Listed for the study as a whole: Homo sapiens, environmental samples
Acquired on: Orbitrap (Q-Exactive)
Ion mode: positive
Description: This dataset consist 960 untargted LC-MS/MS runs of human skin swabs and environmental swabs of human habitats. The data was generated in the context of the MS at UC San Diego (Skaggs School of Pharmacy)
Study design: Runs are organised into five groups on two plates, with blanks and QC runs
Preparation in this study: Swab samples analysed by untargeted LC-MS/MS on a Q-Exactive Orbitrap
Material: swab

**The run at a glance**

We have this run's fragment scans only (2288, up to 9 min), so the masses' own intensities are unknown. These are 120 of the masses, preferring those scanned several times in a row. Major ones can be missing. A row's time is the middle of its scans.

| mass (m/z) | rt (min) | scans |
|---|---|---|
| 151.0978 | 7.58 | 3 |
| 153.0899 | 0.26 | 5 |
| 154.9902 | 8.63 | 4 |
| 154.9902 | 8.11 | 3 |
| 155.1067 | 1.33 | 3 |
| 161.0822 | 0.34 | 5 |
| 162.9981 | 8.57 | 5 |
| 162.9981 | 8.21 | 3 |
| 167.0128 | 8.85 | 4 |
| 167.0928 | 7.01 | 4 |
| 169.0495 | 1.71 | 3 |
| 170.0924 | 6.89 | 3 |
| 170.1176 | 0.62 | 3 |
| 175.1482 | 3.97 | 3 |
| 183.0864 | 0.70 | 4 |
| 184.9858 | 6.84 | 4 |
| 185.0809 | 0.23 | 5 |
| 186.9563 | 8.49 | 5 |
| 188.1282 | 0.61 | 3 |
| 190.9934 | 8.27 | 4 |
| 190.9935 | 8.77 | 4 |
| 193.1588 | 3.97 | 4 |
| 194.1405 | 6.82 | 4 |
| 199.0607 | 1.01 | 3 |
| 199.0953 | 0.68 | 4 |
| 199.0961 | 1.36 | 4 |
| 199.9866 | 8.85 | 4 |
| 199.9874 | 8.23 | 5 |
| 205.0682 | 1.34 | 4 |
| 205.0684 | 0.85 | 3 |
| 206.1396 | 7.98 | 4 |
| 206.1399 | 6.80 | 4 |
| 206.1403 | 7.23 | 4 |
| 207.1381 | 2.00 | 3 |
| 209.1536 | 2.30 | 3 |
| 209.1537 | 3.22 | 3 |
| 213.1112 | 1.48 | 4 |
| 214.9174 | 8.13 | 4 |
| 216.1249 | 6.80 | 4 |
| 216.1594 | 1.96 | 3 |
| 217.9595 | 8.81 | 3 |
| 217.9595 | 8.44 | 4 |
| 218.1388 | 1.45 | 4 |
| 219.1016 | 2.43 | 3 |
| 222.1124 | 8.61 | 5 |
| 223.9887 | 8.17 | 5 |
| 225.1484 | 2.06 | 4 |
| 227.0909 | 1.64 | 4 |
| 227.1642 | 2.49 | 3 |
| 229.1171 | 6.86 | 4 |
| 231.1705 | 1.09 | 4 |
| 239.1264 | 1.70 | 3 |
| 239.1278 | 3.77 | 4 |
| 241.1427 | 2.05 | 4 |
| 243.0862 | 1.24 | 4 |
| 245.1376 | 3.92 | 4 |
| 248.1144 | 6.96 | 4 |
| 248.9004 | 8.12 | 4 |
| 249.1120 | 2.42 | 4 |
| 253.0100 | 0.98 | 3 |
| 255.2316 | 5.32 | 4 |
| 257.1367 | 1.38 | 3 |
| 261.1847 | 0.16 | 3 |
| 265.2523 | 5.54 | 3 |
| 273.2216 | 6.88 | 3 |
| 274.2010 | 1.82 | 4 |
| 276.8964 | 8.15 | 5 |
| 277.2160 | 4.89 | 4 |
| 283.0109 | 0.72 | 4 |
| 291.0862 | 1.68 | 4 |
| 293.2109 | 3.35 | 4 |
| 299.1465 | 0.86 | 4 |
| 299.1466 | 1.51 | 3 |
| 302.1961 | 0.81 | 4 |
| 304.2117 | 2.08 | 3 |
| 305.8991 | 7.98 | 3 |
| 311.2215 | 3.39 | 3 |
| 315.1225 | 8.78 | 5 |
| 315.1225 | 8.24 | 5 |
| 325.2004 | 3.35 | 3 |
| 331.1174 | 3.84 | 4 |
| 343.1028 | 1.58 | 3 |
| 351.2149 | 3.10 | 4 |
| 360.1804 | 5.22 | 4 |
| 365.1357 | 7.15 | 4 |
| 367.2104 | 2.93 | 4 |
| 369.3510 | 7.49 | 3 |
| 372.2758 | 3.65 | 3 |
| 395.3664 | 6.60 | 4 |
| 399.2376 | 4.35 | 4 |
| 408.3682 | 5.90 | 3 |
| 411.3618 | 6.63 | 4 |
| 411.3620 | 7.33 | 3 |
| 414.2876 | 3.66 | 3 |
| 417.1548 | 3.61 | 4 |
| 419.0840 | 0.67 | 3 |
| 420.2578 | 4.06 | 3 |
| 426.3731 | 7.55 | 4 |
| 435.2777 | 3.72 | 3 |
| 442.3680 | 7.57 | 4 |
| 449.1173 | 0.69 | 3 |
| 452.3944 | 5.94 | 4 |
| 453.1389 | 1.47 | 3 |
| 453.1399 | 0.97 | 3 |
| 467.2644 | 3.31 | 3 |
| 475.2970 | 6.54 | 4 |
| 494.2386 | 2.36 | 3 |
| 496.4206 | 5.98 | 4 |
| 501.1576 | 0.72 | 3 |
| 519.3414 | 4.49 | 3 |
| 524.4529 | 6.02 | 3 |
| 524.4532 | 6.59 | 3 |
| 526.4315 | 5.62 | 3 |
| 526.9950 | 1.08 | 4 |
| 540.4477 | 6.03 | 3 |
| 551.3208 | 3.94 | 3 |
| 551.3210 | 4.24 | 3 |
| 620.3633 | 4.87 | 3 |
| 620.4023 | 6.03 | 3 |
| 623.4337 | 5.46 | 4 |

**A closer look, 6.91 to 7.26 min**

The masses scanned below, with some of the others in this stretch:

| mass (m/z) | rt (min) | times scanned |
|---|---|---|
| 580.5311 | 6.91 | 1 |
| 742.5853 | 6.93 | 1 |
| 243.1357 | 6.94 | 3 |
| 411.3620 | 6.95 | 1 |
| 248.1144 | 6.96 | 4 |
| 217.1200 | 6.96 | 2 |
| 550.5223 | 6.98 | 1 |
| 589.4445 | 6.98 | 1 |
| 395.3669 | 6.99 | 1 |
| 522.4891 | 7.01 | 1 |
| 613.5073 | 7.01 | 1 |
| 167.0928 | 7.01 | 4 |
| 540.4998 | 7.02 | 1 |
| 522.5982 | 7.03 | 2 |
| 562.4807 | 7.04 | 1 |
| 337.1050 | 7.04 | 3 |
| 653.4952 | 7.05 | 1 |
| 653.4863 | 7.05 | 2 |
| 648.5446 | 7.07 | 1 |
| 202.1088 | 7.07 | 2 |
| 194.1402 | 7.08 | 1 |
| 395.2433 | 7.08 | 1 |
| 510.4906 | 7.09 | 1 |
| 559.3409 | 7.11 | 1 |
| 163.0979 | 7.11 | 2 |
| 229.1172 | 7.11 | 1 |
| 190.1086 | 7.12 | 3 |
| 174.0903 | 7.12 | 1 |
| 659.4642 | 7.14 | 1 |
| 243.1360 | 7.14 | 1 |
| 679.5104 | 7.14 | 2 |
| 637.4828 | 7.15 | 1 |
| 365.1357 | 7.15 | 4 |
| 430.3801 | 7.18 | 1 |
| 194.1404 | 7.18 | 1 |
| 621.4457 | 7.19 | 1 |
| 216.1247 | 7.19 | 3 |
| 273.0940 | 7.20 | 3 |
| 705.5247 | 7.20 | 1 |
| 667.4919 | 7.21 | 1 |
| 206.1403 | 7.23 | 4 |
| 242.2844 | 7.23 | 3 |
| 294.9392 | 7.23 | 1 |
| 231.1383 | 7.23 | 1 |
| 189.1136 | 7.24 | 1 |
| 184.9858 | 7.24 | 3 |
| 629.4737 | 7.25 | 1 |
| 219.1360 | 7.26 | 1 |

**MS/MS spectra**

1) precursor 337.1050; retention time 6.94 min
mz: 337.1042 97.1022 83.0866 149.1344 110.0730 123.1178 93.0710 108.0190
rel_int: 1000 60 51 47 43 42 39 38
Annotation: Likely formula C18H18O5 ([M+Na]+, ion C18H18NaO5+). A better scan would help confirm this.
Peak assignments: 337.1042 C18H18NaO5+ precursor; 97.1022 C7H13+; 83.0866 C6H11+

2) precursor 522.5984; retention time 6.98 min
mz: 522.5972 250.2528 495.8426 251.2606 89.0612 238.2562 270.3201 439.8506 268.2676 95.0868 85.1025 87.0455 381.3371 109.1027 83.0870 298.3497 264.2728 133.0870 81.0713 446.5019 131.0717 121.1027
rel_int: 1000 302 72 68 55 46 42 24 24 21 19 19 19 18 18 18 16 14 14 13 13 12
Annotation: Tentative formulas, best first: C36H76N+ 0.10. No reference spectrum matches.

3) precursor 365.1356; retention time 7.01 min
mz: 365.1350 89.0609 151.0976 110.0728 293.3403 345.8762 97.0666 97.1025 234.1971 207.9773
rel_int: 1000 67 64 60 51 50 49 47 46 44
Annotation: Tentative composition C20H22NaO5+. A better scan would help confirm this.

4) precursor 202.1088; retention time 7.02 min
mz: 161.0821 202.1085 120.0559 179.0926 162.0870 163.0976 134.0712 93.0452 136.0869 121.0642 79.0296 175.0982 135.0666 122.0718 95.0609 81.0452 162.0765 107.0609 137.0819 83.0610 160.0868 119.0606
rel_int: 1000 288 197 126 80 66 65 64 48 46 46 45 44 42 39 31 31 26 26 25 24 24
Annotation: Composition C10H12N5+; not identified further.
Peak assignments: 202.1085 C10H12N5+ precursor; 175.0982 C9H11N4+ (loss of HCN); 163.0976 C8H11N4+ (loss of C2HN); 161.0821 C8H9N4+ (loss of C2H3N); 136.0869 C7H10N3+ (loss of C3H2N2); 135.0666 C6H7N4+ (loss of C4H5N); 134.0712 C7H8N3+ (loss of C3H4N2); 122.0718 C6H8N3+ (loss of C4H4N2); 120.0559 C6H6N3+ (loss of C4H6N2); 93.0452 C5H5N2+ (loss of C5H7N3); 79.0296 C4H3N2+ (loss of C6H9N3)

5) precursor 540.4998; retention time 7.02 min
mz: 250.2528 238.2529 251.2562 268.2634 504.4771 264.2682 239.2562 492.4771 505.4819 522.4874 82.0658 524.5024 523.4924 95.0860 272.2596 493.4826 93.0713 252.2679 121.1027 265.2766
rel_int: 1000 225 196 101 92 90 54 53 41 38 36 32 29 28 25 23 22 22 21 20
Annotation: Composition C33H66NO4+; not identified further.
Peak assignments: 504.4771 C33H62NO2+ (loss of 2 H2O); 492.4771 C32H62NO2+ (loss of CH4O2); 268.2634 C17H34NO+; 264.2682 C18H34N+; 250.2528 C17H32N+; 238.2529 C16H32N+

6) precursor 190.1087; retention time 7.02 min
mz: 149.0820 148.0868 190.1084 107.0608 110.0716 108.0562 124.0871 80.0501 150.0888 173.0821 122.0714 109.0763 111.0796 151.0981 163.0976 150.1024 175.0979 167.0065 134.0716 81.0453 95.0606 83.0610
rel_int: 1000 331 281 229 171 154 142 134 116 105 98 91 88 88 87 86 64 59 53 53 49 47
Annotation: Composition C9H12N5+; not identified further.
Peak assignments: 190.1084 C9H12N5+ precursor; 173.0821 C9H9N4+ (loss of NH3); 163.0976 C8H11N4+ (loss of HCN); 151.0981 C7H11N4+ (loss of C2HN); 150.1024 C8H12N3+ (loss of CN2); 149.0820 C7H9N4+ (loss of C2H3N); 148.0868 C8H10N3+ (loss of CH2N2); 134.0716 C7H8N3+ (loss of C2H4N2); 124.0871 C6H10N3+ (loss of C3H2N2); 122.0714 C6H8N3+ (loss of C3H4N2); 110.0716 C5H8N3+ (loss of C4H4N2); 109.0763 C6H9N2+ (loss of C3H3N3); 108.0562 C5H6N3+ (loss of C4H6N2); 107.0608 C6H7N2+ (loss of C3H5N3); 95.0606 C5H7N2+ (loss of C4H5N3); 83.0610 C4H7N2+ (loss of C5H5N3); 81.0453 C4H5N2+ (loss of C5H7N3); 80.0501 C5H6N+ (loss of C4H6N4)

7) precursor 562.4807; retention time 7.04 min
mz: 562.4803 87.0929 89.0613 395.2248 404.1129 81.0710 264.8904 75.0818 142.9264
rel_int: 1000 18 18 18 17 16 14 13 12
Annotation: Composition C33H65NNaO4+; not identified further. This ion alone may not settle the call.

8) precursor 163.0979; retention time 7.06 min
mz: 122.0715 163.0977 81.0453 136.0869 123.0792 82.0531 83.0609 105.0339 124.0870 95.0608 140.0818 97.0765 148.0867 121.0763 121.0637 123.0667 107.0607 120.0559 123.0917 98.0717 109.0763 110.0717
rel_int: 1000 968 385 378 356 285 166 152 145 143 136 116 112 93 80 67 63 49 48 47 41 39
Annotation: Composition C8H11N4+; not identified further.
Peak assignments: 163.0977 C8H11N4+ precursor; 136.0869 C7H10N3+ (loss of HCN); 124.0870 C6H10N3+ (loss of C2HN); 122.0715 C6H8N3+ (loss of C2H3N); 121.0763 C7H9N2+ (loss of CH2N2); 120.0559 C6H6N3+ (loss of C2H5N); 109.0763 C6H9N2+ (loss of C2H2N2); 107.0607 C6H7N2+ (loss of C2H4N2); 98.0717 C4H8N3+ (loss of C4H3N); 97.0765 C5H9N2+ (loss of C3H2N2); 95.0608 C5H7N2+ (loss of C3H4N2); 83.0609 C4H7N2+ (loss of C4H4N2); 81.0453 C4H5N2+ (loss of C4H6N2)

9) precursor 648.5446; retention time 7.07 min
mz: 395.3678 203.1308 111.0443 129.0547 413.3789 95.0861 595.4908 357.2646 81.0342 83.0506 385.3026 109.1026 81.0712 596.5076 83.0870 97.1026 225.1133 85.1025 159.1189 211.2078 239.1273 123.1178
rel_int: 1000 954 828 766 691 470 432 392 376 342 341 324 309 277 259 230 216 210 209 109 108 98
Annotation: Fragments with one fitting formula: 129.0547 C6H9O3+, 123.1178 C9H15+, 111.0443 C6H7O2+, 95.0861 C7H11+, 81.0342 C5H5O+. Formula: undetermined. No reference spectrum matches.

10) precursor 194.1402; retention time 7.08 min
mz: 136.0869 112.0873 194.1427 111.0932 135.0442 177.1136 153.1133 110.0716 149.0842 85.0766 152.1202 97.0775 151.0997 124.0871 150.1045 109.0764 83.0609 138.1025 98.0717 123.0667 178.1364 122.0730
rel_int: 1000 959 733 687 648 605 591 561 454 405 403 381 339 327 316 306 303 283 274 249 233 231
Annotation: Precursor loses NH3 to 177.1136. Fragments with one fitting formula: 153.1133 C7H13N4+, 138.1025 C7H12N3+, 136.0869 C7H10N3+, 124.0871 C6H10N3+, 112.0873 C5H10N3+, 110.0716 C5H8N3+, 109.0764 C6H9N2+, 85.0766 C4H9N2+, 83.0609 C4H7N2+. Formula: undetermined. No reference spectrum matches.

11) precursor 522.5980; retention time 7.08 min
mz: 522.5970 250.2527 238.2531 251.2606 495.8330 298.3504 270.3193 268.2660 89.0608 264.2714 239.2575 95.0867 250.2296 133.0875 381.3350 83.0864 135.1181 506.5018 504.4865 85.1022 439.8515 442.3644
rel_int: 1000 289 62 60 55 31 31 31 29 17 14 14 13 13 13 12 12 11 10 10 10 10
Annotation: Tentative formulas, best first: C36H76N+ 0.19. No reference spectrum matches.

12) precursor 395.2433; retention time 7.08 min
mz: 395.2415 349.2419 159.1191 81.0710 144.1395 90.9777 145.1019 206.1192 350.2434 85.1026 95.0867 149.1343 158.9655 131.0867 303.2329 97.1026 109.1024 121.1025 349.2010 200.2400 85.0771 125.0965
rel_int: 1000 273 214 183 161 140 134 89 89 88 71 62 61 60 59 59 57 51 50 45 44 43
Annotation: Precursor loses C2H6O to 349.2010. Fragments with one fitting formula: 145.1019 C11H13+. Formula: undetermined. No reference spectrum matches.

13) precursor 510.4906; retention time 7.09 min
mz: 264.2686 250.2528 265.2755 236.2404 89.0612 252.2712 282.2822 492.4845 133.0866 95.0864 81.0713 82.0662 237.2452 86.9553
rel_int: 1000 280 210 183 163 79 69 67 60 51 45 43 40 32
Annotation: Likely formula C32H63NO3 ([M+H]+, ion C32H64NO3+). Class: Sphingolipids.
Peak assignments: 264.2686 C18H34N+; 250.2528 C17H32N+; 95.0864 C7H11+; 82.0662 C5H8N+

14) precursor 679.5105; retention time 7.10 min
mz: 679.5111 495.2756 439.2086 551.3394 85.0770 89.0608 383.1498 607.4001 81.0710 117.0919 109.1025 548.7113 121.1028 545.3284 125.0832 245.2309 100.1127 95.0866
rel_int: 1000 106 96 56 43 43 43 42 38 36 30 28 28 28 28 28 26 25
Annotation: Fragments with one fitting formula: 117.0919 C6H13O2+, 100.1127 C6H14N+. Formula: undetermined. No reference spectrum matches.

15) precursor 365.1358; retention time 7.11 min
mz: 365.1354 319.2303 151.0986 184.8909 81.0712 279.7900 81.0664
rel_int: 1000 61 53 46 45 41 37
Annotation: Tentative composition C20H22NaO5+. A better scan would help confirm this.

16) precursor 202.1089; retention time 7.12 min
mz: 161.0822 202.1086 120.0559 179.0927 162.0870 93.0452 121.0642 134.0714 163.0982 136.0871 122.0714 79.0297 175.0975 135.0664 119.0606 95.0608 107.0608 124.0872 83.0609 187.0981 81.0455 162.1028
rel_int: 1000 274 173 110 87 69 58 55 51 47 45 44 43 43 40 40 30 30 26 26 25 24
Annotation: Composition C10H12N5+; not identified further.
Peak assignments: 202.1086 C10H12N5+ precursor; 175.0975 C9H11N4+ (loss of HCN); 163.0982 C8H11N4+ (loss of C2HN); 161.0822 C8H9N4+ (loss of C2H3N); 136.0871 C7H10N3+ (loss of C3H2N2); 135.0664 C6H7N4+ (loss of C4H5N); 134.0714 C7H8N3+ (loss of C3H4N2); 122.0714 C6H8N3+ (loss of C4H4N2); 120.0559 C6H6N3+ (loss of C4H6N2); 119.0606 C7H7N2+ (loss of C3H5N3); 93.0452 C5H5N2+ (loss of C5H7N3); 79.0297 C4H3N2+ (loss of C6H9N3)

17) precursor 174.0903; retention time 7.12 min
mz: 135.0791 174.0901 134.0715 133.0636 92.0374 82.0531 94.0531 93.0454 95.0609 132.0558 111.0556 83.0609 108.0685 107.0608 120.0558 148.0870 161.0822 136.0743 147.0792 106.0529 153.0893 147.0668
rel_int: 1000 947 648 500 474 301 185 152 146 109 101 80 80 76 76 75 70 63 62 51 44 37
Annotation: Fragments with one fitting formula: 134.0715 C7H8N3+, 132.0558 C7H6N3+, 120.0558 C6H6N3+, 107.0608 C6H7N2+. Formula: undetermined. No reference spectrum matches.

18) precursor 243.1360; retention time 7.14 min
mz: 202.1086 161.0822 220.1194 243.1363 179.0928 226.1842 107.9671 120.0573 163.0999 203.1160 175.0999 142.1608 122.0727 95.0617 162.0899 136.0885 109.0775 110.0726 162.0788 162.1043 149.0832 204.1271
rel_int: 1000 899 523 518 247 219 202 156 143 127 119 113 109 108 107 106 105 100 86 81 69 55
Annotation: Composition C12H15N6+; not identified further. This ion alone may not settle the call.

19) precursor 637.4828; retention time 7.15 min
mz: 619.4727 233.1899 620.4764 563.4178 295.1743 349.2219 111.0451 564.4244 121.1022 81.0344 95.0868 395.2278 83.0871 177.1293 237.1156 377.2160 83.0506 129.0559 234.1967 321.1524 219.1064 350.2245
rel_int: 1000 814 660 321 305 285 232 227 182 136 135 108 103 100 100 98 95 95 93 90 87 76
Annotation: Precursor loses H2O to 619.4727. Formula: undetermined. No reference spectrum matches.

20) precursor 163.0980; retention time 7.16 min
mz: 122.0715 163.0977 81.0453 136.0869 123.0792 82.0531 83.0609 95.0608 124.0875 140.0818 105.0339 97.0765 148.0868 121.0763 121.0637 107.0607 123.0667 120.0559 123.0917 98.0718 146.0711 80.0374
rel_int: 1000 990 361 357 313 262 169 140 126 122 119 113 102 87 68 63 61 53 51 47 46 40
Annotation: Composition C8H11N4+; not identified further.
Peak assignments: 163.0977 C8H11N4+ precursor; 146.0711 C8H8N3+ (loss of NH3); 136.0869 C7H10N3+ (loss of HCN); 124.0875 C6H10N3+ (loss of C2HN); 122.0715 C6H8N3+ (loss of C2H3N); 121.0763 C7H9N2+ (loss of CH2N2); 120.0559 C6H6N3+ (loss of C2H5N); 107.0607 C6H7N2+ (loss of C2H4N2); 98.0718 C4H8N3+ (loss of C4H3N); 97.0765 C5H9N2+ (loss of C3H2N2); 95.0608 C5H7N2+ (loss of C3H4N2); 83.0609 C4H7N2+ (loss of C4H4N2); 81.0453 C4H5N2+ (loss of C4H6N2)

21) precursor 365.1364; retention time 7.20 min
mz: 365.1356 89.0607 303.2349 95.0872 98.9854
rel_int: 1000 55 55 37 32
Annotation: Tentative composition C20H22NaO5+. A better scan would help confirm this.

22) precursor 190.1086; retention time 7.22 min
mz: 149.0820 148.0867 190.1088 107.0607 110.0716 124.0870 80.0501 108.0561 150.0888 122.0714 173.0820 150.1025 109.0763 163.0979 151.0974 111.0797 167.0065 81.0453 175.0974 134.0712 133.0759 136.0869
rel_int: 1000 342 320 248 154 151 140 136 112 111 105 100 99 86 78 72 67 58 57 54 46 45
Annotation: Composition C9H12N5+; not identified further.
Peak assignments: 190.1088 C9H12N5+ precursor; 173.0820 C9H9N4+ (loss of NH3); 163.0979 C8H11N4+ (loss of HCN); 151.0974 C7H11N4+ (loss of C2HN); 150.1025 C8H12N3+ (loss of CN2); 149.0820 C7H9N4+ (loss of C2H3N); 148.0867 C8H10N3+ (loss of CH2N2); 136.0869 C7H10N3+ (loss of C2H2N2); 134.0712 C7H8N3+ (loss of C2H4N2); 133.0759 C8H9N2+ (loss of CH3N3); 124.0870 C6H10N3+ (loss of C3H2N2); 122.0714 C6H8N3+ (loss of C3H4N2); 110.0716 C5H8N3+ (loss of C4H4N2); 109.0763 C6H9N2+ (loss of C3H3N3); 108.0561 C5H6N3+ (loss of C4H6N2); 107.0607 C6H7N2+ (loss of C3H5N3); 81.0453 C4H5N2+ (loss of C5H7N3); 80.0501 C5H6N+ (loss of C4H6N4)

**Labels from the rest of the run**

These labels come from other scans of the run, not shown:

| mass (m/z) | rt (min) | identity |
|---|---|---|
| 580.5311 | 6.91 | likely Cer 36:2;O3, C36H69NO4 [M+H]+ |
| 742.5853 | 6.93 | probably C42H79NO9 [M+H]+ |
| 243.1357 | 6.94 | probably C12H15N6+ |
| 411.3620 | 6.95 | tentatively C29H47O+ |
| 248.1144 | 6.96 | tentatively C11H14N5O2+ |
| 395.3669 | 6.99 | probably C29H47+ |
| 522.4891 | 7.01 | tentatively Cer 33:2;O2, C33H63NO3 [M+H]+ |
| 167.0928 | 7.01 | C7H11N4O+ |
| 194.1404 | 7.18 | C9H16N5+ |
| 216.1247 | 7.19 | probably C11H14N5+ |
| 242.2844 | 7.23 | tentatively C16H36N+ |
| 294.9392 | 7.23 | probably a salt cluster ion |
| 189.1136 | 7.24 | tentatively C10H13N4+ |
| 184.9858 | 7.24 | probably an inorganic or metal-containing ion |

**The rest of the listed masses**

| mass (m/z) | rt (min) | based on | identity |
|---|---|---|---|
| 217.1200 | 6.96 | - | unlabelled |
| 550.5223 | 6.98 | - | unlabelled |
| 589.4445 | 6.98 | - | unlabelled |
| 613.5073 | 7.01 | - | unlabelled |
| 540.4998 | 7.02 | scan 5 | C33H66NO4+ |
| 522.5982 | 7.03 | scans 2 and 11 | unlabelled |
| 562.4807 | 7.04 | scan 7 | probably C33H65NNaO4+ |
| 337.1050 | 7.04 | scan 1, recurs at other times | probably C18H18O5 [M+Na]+ (perhaps background, or a peak's tail) |
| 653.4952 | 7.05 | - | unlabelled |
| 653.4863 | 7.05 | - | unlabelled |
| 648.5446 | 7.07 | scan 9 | unlabelled |
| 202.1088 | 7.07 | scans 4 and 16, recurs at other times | C10H12N5+ (perhaps background, or a peak's tail) |
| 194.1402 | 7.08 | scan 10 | unlabelled |
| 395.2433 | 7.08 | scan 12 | unlabelled |
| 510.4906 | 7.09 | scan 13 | probably C32H63NO3 [M+H]+ |
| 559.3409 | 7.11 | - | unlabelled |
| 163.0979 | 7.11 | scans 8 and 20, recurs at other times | C8H11N4+ (perhaps background, or a peak's tail) |
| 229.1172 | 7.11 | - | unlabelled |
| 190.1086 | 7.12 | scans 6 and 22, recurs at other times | C9H12N5+ (perhaps background, or a peak's tail) |
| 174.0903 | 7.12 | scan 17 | unlabelled |
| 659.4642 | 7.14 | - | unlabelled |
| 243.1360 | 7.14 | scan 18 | probably C12H15N6+ |
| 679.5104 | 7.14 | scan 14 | unlabelled |
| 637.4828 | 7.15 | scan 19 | unlabelled |
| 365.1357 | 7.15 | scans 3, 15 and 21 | tentatively C20H22NaO5+ |
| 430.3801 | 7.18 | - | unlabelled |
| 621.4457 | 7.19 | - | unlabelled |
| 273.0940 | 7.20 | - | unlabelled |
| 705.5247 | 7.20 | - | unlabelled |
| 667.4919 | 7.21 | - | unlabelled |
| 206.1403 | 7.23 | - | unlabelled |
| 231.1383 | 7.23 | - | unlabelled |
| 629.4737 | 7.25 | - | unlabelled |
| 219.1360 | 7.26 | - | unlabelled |